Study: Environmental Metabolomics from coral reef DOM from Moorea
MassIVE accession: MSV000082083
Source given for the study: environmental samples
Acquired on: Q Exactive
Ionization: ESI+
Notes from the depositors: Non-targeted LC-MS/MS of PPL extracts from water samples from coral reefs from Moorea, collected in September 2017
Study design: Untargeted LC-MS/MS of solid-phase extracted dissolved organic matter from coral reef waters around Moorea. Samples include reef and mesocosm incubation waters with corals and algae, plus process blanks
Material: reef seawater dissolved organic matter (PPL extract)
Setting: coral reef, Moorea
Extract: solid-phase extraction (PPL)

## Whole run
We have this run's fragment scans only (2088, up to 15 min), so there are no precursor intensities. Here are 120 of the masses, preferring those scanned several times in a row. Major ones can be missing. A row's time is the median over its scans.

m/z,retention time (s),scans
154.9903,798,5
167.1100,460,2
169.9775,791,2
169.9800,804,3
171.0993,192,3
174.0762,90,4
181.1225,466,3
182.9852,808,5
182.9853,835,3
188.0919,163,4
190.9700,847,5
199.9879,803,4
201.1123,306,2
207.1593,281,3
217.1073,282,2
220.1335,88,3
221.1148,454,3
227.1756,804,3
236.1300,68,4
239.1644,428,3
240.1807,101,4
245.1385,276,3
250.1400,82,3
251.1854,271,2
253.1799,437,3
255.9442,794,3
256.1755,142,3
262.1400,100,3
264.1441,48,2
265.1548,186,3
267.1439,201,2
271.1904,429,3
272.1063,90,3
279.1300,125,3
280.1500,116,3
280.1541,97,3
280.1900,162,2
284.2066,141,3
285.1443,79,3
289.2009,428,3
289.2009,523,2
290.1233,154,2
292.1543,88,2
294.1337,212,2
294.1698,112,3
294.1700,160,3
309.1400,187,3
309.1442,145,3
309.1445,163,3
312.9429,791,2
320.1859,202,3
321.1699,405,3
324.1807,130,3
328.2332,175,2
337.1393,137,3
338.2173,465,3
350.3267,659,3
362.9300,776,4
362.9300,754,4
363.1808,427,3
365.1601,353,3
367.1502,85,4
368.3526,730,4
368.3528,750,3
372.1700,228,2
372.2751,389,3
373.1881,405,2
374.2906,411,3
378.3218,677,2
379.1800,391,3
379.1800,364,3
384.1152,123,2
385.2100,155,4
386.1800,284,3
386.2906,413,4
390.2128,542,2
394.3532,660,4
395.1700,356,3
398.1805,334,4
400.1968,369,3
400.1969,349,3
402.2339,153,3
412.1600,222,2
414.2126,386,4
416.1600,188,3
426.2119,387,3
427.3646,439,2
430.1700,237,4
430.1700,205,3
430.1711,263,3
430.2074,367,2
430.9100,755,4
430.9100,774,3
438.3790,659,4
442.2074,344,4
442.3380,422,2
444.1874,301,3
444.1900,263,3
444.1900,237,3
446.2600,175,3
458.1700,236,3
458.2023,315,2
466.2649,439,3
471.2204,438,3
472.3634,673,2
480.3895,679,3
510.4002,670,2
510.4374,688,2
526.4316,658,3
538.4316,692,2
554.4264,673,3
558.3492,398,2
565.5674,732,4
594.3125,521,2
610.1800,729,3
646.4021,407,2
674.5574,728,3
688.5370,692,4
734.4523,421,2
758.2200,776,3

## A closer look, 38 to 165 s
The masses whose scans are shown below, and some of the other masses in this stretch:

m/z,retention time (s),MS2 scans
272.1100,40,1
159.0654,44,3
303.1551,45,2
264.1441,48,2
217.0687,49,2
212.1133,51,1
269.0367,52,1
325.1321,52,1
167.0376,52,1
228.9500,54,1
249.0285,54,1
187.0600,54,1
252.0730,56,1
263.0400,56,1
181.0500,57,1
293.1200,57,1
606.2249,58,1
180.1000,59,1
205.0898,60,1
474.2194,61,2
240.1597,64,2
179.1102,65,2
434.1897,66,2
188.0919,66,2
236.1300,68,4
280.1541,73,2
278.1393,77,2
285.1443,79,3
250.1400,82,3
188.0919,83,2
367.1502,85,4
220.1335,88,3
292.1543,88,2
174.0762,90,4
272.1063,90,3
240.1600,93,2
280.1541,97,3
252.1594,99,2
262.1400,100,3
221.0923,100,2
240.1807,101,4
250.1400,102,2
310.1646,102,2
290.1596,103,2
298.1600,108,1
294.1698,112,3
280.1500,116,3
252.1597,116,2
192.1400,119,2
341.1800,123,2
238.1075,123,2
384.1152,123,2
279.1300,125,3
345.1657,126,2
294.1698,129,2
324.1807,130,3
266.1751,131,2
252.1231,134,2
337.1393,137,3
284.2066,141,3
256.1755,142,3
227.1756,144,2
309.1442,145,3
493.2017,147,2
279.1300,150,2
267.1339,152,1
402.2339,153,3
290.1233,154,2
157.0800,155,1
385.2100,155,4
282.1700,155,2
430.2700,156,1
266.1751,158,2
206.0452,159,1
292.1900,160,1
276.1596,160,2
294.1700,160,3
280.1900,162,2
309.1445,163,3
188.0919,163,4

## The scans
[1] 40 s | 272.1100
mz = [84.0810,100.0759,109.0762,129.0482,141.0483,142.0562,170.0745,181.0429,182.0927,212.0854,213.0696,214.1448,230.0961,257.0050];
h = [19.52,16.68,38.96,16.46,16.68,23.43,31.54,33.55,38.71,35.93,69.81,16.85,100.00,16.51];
Fragments with one fitting formula: 109.0762 C6H9N2+, 100.0759 C5H10NO+, 84.0810 C5H10N+. Often a marker: 84.0810 (lysine or pipecolate immonium); isomers are possible.

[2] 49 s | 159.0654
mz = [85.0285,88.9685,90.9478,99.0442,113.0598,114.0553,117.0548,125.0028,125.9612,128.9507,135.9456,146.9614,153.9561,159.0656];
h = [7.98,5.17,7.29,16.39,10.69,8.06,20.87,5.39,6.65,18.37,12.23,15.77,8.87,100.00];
Ion formula C7H11O4+; adduct and structure open. May be an in-source fragment.

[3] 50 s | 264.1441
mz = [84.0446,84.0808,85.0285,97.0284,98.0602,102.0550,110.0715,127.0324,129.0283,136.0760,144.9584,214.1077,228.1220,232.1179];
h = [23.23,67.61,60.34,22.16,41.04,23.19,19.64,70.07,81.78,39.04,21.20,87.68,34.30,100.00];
Likely formula C11H21NO6 ([M+H]+, ion C11H22NO6+). A better scan would help confirm this.
Peak assignments:
- 232.1179: C10H18NO5+ loss of CH4O
- 214.1077: C10H16NO4+
- 136.0760: C8H10NO+
- 102.0550: C4H8NO2+ loss of C7H14O4
- 98.0602: C5H8NO+ loss of C6H14O5
- 97.0284: C5H5O2+
- 85.0285: C4H5O2+ loss of C7H17NO4
- 84.0808: C5H10N+ loss of C6H12O6
- 84.0446: C4H6NO+ loss of C7H16O5

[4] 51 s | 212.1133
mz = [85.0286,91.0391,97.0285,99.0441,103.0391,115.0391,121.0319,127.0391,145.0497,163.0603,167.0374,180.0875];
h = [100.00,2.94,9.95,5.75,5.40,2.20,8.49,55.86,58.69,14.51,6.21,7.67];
Tentatively Methyl beta-galactoside, COC1OC(CO)C(O)C(O)C1O or a related isomer (C7H14O6, [M+NH4]+). Class: Organooxygen compounds.
Peak assignments:
- 180.0875: C6H14NO5+ loss of CH4O
- 163.0603: C6H11O5+
- 145.0497: C6H9O4+
- 127.0391: C6H7O3+
- 103.0391: C4H7O3+
- 99.0441: C5H7O2+
- 97.0285: C5H5O2+
- 85.0286: C4H5O2+

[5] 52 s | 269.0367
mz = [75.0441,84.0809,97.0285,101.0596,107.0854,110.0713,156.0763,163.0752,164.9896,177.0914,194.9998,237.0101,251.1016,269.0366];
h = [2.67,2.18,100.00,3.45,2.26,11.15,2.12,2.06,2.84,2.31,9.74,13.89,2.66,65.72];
Tentative formulas, best first: C16H10ClO2+, score 0.25. Mass differences fit CH4O to 237.0101.

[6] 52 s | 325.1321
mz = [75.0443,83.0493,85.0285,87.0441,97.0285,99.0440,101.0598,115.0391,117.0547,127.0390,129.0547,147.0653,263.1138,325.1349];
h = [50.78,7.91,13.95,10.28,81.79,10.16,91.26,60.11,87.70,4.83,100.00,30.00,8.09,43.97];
Tentative formulas, best first: C13H25O7S+, score 0.65. The first would be C13H24O7S as [M+H]+. If C13H25O7S+: fragment formulas: 147.0653 C6H11O4+, 129.0547 C6H9O3+, 127.0390 C6H7O3+, 117.0547 C5H9O3+, 115.0391 C5H7O3+, 101.0598 C5H9O2+, 99.0440 C5H7O2+, 97.0285 C5H5O2+, 87.0441 C4H7O2+, 85.0285 C4H5O2+, 83.0493 C5H7O+, 75.0443 C3H7O2+.

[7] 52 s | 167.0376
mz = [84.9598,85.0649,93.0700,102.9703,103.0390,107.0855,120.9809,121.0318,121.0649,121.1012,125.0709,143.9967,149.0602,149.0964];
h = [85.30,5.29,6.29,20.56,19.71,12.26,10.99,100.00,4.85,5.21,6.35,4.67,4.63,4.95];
Best ion formula, uncertain: C5H11O4S+. Some main peaks are unassigned, so the spectrum may be mixed.

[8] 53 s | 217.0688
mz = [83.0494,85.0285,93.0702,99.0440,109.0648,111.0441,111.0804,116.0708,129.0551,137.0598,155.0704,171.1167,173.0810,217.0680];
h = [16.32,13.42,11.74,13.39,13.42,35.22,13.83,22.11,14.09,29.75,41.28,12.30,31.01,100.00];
Elutes with scan 4, and the two masses fit one molecule, C7H14O6, as [M+NH4]+ there and [M+Na]+ here. Going by this scan only: Fragments with one fitting formula: 111.0804 C7H11O+, 111.0441 C6H7O2+, 109.0648 C7H9O+, 99.0440 C5H7O2+, 93.0702 C7H9+, 85.0285 C4H5O2+.

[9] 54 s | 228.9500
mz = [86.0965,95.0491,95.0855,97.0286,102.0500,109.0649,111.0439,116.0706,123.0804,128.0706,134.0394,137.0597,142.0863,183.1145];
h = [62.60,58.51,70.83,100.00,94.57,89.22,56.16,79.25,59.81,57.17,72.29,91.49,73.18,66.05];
Unassigned.

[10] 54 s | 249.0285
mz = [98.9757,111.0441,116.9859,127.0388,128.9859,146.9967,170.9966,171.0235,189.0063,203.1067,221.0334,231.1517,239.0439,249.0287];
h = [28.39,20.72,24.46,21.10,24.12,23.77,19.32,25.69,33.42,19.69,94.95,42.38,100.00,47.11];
Probably not a sample metabolite as such: calcium adduct ion, CaC7H13O7+.

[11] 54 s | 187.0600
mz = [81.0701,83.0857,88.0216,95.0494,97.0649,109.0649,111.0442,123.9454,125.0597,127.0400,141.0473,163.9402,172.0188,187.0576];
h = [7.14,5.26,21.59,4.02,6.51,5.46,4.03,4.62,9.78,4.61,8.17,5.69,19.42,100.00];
Mass differences fit C2H4O2 to 127.0400. Fragments with one fitting formula: 125.0597 C7H9O2+, 111.0442 C6H7O2+, 109.0649 C7H9O+, 97.0649 C6H9O+, 95.0494 C6H7O+, 83.0857 C6H11+, 81.0701 C6H9+.

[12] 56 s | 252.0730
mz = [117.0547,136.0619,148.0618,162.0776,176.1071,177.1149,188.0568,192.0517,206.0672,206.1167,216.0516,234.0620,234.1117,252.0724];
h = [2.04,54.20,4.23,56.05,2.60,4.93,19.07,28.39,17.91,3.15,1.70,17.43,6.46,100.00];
Likely 2-(9H-purin-6-ylamino)butanedioic acid, O=C(O)CC(Nc1ncnc2[nH]cnc12)C(=O)O (C9H9N5O4, [M+H]+). Class: Carboxylic acids and derivatives.
Possible structures for C9H9N5O4 [M+H]+ (probability):
- 2-(9H-purin-6-ylamino)butanedioic acid, O=C(O)CC(Nc1ncnc2[nH]cnc12)C(=O)O: 72%
- other: 28%
Peak assignments:
- 252.0724: C9H10N5O4+ (precursor)
- 234.0620: C9H8N5O3+ loss of H2O
- 206.0672: C8H8N5O2+ loss of CH2O2
- 192.0517: C7H6N5O2+ (piece *C(Nc1ncnc2[nH]cnc12)C(=O)O)
- 188.0568: C8H6N5O+ loss of CH2O2 + H2O
- 162.0776: C7H8N5+ loss of C2H2O4
- 148.0618: C6H6N5+ loss of C3H4O4
- 136.0619: C5H6N5+ protonated adenine

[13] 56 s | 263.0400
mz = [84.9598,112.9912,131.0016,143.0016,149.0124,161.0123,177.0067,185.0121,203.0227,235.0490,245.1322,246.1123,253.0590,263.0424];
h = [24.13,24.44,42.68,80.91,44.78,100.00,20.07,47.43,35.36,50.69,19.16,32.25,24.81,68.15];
No confident match or formula.

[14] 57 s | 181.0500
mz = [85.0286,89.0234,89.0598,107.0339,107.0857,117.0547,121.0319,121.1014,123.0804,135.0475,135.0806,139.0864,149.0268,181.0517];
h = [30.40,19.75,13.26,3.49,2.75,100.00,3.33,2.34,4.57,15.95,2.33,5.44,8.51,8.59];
Tentative formulas, best first: C9H9O4+, score 0.92. If C9H9O4+: peaks explained: 89.0234 C3H5O3+, 85.0286 C4H5O2+.

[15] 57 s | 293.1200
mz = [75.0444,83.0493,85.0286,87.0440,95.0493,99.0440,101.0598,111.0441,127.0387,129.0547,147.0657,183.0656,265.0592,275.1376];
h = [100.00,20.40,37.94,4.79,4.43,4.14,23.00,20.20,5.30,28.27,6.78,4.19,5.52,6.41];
Fragments with one fitting formula: 129.0547 C6H9O3+, 127.0387 C6H7O3+, 111.0441 C6H7O2+, 101.0598 C5H9O2+, 85.0286 C4H5O2+, 83.0493 C5H7O+, 75.0444 C3H7O2+.

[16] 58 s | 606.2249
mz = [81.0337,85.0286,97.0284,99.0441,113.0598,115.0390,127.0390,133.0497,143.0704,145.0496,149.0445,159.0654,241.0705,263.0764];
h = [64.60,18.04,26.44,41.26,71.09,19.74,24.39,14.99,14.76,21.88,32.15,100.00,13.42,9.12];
Likely formula C22H36O18 ([M+NH4]+, ion C22H40NO18+).
Peak assignments:
- 263.0764: C10H15O8+
- 241.0705: C11H13O6+
- 159.0654: C7H11O4+
- 149.0445: C5H9O5+
- 145.0496: C6H9O4+
- 143.0704: C7H11O3+
- 133.0497: C5H9O4+
- 127.0390: C6H7O3+
- 115.0390: C5H7O3+
- 113.0598: C6H9O2+
- 99.0441: C5H7O2+
- 97.0284: C5H5O2+
- 85.0286: C4H5O2+
- 81.0337: C5H5O+

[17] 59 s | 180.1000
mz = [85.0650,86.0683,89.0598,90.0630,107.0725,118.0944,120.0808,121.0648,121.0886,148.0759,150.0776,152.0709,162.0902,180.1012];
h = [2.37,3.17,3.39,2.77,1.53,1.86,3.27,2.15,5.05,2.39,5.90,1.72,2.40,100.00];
Likely formula C10H13NO2 ([M+H]+, ion C10H14NO2+).
Peak assignments:
- 180.1012: C10H14NO2+ (precursor)
- 152.0709: C8H10NO2+ loss of C2H4
- 148.0759: C9H10NO+ loss of CH4O
- 121.0886: C8H11N+•
- 121.0648: C8H9O+ loss of C2H5NO
- 120.0808: C8H10N+ loss of C2H4O2
- 107.0725: C7H9N+•
- 85.0650: C5H9O+ loss of C5H5NO

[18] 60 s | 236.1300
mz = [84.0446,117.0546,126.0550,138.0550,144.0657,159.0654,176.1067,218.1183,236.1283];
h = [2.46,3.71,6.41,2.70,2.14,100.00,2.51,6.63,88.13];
Best ion formula, uncertain: C13H18NO3+.

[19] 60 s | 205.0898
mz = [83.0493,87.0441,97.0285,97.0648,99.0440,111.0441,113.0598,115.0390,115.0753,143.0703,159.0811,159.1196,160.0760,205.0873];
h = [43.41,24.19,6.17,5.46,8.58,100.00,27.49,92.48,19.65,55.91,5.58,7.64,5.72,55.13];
Tentative formulas, best first: C9H17O3S+, score 0.72. If C9H17O3S+: assigned product ions: 143.0703 C7H11O3+, 115.0753 C6H11O2+, 115.0390 C5H7O3+, 113.0598 C6H9O2+, 111.0441 C6H7O2+, 99.0440 C5H7O2+, 97.0648 C6H9O+, 97.0285 C5H5O2+, 87.0441 C4H7O2+, 83.0493 C5H7O+.

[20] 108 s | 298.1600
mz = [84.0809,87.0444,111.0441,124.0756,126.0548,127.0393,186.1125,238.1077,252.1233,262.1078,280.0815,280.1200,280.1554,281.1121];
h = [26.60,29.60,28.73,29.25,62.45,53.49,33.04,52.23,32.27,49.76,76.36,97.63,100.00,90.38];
Fragments with one fitting formula: 126.0548 C6H8NO2+, 124.0756 C7H10NO+, 111.0441 C6H7O2+, 87.0444 C4H7O2+, 84.0809 C5H10N+. Often a marker: 84.0809 (lysine or pipecolate immonium); isomers are possible.

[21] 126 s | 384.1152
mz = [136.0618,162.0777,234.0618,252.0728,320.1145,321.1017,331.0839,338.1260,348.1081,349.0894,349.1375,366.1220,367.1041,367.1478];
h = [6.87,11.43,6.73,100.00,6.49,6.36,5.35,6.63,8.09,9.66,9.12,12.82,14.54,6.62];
[M+H]+ of C14H17N5O8; best candidate, uncertain: S-N6-succinyladenosine, O=C(O)CC(Nc1ncnc2c1ncn2C1OC(CO)C(O)C1O)C(=O)O. Class: Purine nucleosides.
Possible structures for C14H17N5O8 [M+H]+ (probability):
- S-N6-succinyladenosine, O=C(O)CC(Nc1ncnc2c1ncn2C1OC(CO)C(O)C1O)C(=O)O: 58%
- other: 42%
Peak assignments:
- 252.0728: C9H10N5O4+ loss of C5H8O4
- 162.0777: C7H8N5+
- 136.0618: C5H6N5+

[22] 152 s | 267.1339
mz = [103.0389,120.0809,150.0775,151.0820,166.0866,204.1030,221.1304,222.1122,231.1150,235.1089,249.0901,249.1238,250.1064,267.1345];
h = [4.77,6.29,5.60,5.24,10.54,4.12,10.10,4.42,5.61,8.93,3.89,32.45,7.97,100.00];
Likely formula C13H18N2O4 ([M+H]+, ion C13H19N2O4+).
Peak assignments:
- 267.1345: C13H19N2O4+ (precursor)
- 249.1238: C13H17N2O3+ loss of H2O
- 222.1122: C12H16NO3+ loss of CH3NO
- 204.1030: C12H14NO2+ loss of CH5NO2
- 166.0866: C9H12NO2+ loss of C4H7NO2
- 120.0809: C8H10N+ loss of C5H9NO4
- 103.0389: C4H7O3+ loss of C9H12N2O

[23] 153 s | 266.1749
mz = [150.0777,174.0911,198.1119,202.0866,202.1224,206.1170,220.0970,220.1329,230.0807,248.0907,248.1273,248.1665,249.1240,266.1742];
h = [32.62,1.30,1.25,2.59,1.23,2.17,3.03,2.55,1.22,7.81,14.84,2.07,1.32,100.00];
Best ion formula, uncertain: C15H24NO3+.

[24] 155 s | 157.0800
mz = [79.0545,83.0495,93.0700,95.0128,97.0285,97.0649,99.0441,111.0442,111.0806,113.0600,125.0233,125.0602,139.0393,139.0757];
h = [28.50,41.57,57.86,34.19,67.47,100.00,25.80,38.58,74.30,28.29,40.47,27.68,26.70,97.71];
Fragments with one fitting formula: 93.0700 C7H9+, 79.0545 C6H7+.

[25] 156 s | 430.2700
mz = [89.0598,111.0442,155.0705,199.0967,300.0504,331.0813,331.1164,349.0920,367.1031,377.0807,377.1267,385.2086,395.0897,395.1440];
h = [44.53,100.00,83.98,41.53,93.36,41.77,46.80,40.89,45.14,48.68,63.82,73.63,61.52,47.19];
Fragments with one fitting formula: 155.0705 C8H11O3+, 111.0442 C6H7O2+, 89.0598 C4H9O2+. Often a marker: 89.0598 (polyethylene glycol unit); isomers are possible.

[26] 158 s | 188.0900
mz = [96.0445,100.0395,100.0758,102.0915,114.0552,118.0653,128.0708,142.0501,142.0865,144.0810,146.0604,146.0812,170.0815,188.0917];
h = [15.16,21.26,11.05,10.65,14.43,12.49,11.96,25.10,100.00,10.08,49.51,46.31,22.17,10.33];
Likely formula C8H13NO4 ([M+H]+, ion C8H14NO4+).
Peak assignments:
- 188.0917: C8H14NO4+ (precursor)
- 170.0815: C8H12NO3+ loss of H2O
- 146.0812: C6H12NO3+ loss of C2H2O
- 142.0865: C7H12NO2+ loss of CH2O2
- 142.0501: C6H8NO3+ loss of C2H6O
- 128.0708: C6H10NO2+ loss of C2H4O2
- 114.0552: C5H8NO2+ loss of C3H6O2
- 102.0915: C5H12NO+ loss of C3H2O3
- 100.0758: C5H10NO+ loss of C3H4O3
- 100.0395: C4H6NO2+ loss of C4H8O2
- 96.0445: C5H6NO+ loss of C3H8O3

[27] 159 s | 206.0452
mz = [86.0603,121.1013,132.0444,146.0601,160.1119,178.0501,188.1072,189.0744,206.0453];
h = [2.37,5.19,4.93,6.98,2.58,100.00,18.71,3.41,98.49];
[M+H]+ of C10H7NO4; best candidate, uncertain: xanthurenic acid, O=C(O)c1cc(O)c2cccc(O)c2n1.
Possible structures for C10H7NO4 [M+H]+ (probability):
- xanthurenic acid, O=C(O)c1cc(O)c2cccc(O)c2n1: 57%
- 6-hydroxykynurenic acid, O=C(O)c1cc(=O)c2cc(O)ccc2[nH]1: 5%
- other: 38%
Peak assignments:
- 206.0453: C10H8NO4+ (precursor)
- 178.0501: C9H8NO3+ loss of CO
- 132.0444: C8H6NO+ loss of C2H2O3

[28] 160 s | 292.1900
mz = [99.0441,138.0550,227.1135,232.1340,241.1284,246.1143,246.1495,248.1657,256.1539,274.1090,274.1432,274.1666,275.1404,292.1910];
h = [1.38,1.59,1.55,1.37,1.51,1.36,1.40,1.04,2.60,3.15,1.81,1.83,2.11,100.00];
Best ion formula, uncertain: C17H26NO3+.

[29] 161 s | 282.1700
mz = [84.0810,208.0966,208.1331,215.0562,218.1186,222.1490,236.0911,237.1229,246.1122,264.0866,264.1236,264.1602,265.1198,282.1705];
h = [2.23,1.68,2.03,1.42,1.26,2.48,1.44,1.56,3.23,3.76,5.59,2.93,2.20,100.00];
Likely formula C15H23NO4 ([M+H]+, ion C15H24NO4+).
Peak assignments:
- 282.1705: C15H24NO4+ (precursor)
- 264.1602: C15H22NO3+ loss of H2O
- 222.1490: C13H20NO2+ loss of C2H4O2
- 218.1186: C13H16NO2+
- 208.1331: C12H18NO2+ loss of C3H6O2
- 208.0966: C11H14NO3+ loss of C4H10O
- 84.0810: C5H10N+ loss of C10H14O4

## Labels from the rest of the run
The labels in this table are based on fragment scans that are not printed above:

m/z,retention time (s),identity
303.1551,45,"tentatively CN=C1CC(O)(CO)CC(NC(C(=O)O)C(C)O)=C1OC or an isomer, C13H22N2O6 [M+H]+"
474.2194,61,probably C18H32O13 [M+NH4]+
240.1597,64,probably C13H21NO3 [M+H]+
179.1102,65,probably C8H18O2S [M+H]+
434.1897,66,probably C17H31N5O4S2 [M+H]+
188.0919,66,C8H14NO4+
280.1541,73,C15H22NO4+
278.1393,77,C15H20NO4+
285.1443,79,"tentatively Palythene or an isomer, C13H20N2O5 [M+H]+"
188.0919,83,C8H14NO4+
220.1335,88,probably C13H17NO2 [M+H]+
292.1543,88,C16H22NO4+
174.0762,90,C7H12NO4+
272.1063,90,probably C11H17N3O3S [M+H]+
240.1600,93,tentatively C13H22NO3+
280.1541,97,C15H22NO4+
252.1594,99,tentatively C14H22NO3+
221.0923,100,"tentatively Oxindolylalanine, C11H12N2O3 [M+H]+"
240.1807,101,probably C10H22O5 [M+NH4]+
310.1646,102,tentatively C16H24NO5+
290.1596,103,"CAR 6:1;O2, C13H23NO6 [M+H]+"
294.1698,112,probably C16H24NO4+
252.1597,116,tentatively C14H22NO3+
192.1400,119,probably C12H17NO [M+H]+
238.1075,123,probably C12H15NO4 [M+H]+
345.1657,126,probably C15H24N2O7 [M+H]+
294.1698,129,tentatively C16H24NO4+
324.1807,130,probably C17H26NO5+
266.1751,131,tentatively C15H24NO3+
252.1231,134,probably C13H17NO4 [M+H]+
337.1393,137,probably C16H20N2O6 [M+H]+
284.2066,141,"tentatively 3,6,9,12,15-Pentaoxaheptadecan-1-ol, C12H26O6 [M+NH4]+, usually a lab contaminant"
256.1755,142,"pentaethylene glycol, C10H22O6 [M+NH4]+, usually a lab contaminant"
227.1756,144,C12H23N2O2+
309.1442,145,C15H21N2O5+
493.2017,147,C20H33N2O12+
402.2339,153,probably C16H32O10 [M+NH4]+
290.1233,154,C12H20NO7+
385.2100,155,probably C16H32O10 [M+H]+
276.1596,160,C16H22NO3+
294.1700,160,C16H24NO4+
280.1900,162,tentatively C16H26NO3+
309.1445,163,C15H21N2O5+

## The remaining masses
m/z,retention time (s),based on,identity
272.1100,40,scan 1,unassigned
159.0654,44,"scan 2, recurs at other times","probably C7H11O4+ (perhaps background, or a peak's tail)"
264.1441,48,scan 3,probably C11H21NO6 [M+H]+
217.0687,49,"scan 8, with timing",probably [M+Na]+ of the molecule that gives 212.1133 (tentatively Methyl beta-galactoside or an isomer)
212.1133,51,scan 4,"tentatively Methyl beta-galactoside or an isomer, C7H14O6 [M+NH4]+"
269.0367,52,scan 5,unassigned
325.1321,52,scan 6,unassigned
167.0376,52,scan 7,tentatively C5H11O4S+ (the spectrum may be mixed)
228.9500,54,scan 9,unassigned
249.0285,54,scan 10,probably a calcium adduct ion
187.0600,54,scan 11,unassigned
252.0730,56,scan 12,"likely 2-(9H-purin-6-ylamino)butanedioic acid, C9H9N5O4 [M+H]+"
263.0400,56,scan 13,unassigned
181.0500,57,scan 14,unassigned
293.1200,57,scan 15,unassigned
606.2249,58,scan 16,probably C22H36O18 [M+NH4]+
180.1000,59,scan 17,probably C10H13NO2 [M+H]+
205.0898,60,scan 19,unassigned
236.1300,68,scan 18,tentatively C13H18NO3+
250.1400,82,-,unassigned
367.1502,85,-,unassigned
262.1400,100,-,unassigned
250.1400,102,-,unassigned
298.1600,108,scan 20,unassigned
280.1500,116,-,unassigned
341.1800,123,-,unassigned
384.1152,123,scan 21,"tentatively S-N6-succinyladenosine, C14H17N5O8 [M+H]+"
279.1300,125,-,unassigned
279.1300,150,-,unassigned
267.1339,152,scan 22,probably C13H18N2O4 [M+H]+
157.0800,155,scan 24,unassigned
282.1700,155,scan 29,probably C15H23NO4 [M+H]+
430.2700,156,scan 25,unassigned
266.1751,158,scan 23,tentatively C15H24NO3+
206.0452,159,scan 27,"tentatively xanthurenic acid, C10H7NO4 [M+H]+"
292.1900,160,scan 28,tentatively C17H26NO3+
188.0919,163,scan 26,probably C8H13NO4 [M+H]+

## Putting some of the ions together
- At 51 s, 2 masses probably come from one molecule, tentatively Methyl beta-galactoside or an isomer (C7H14O6): 212.1133 [M+NH4]+ and 217.0687 [M+Na]+.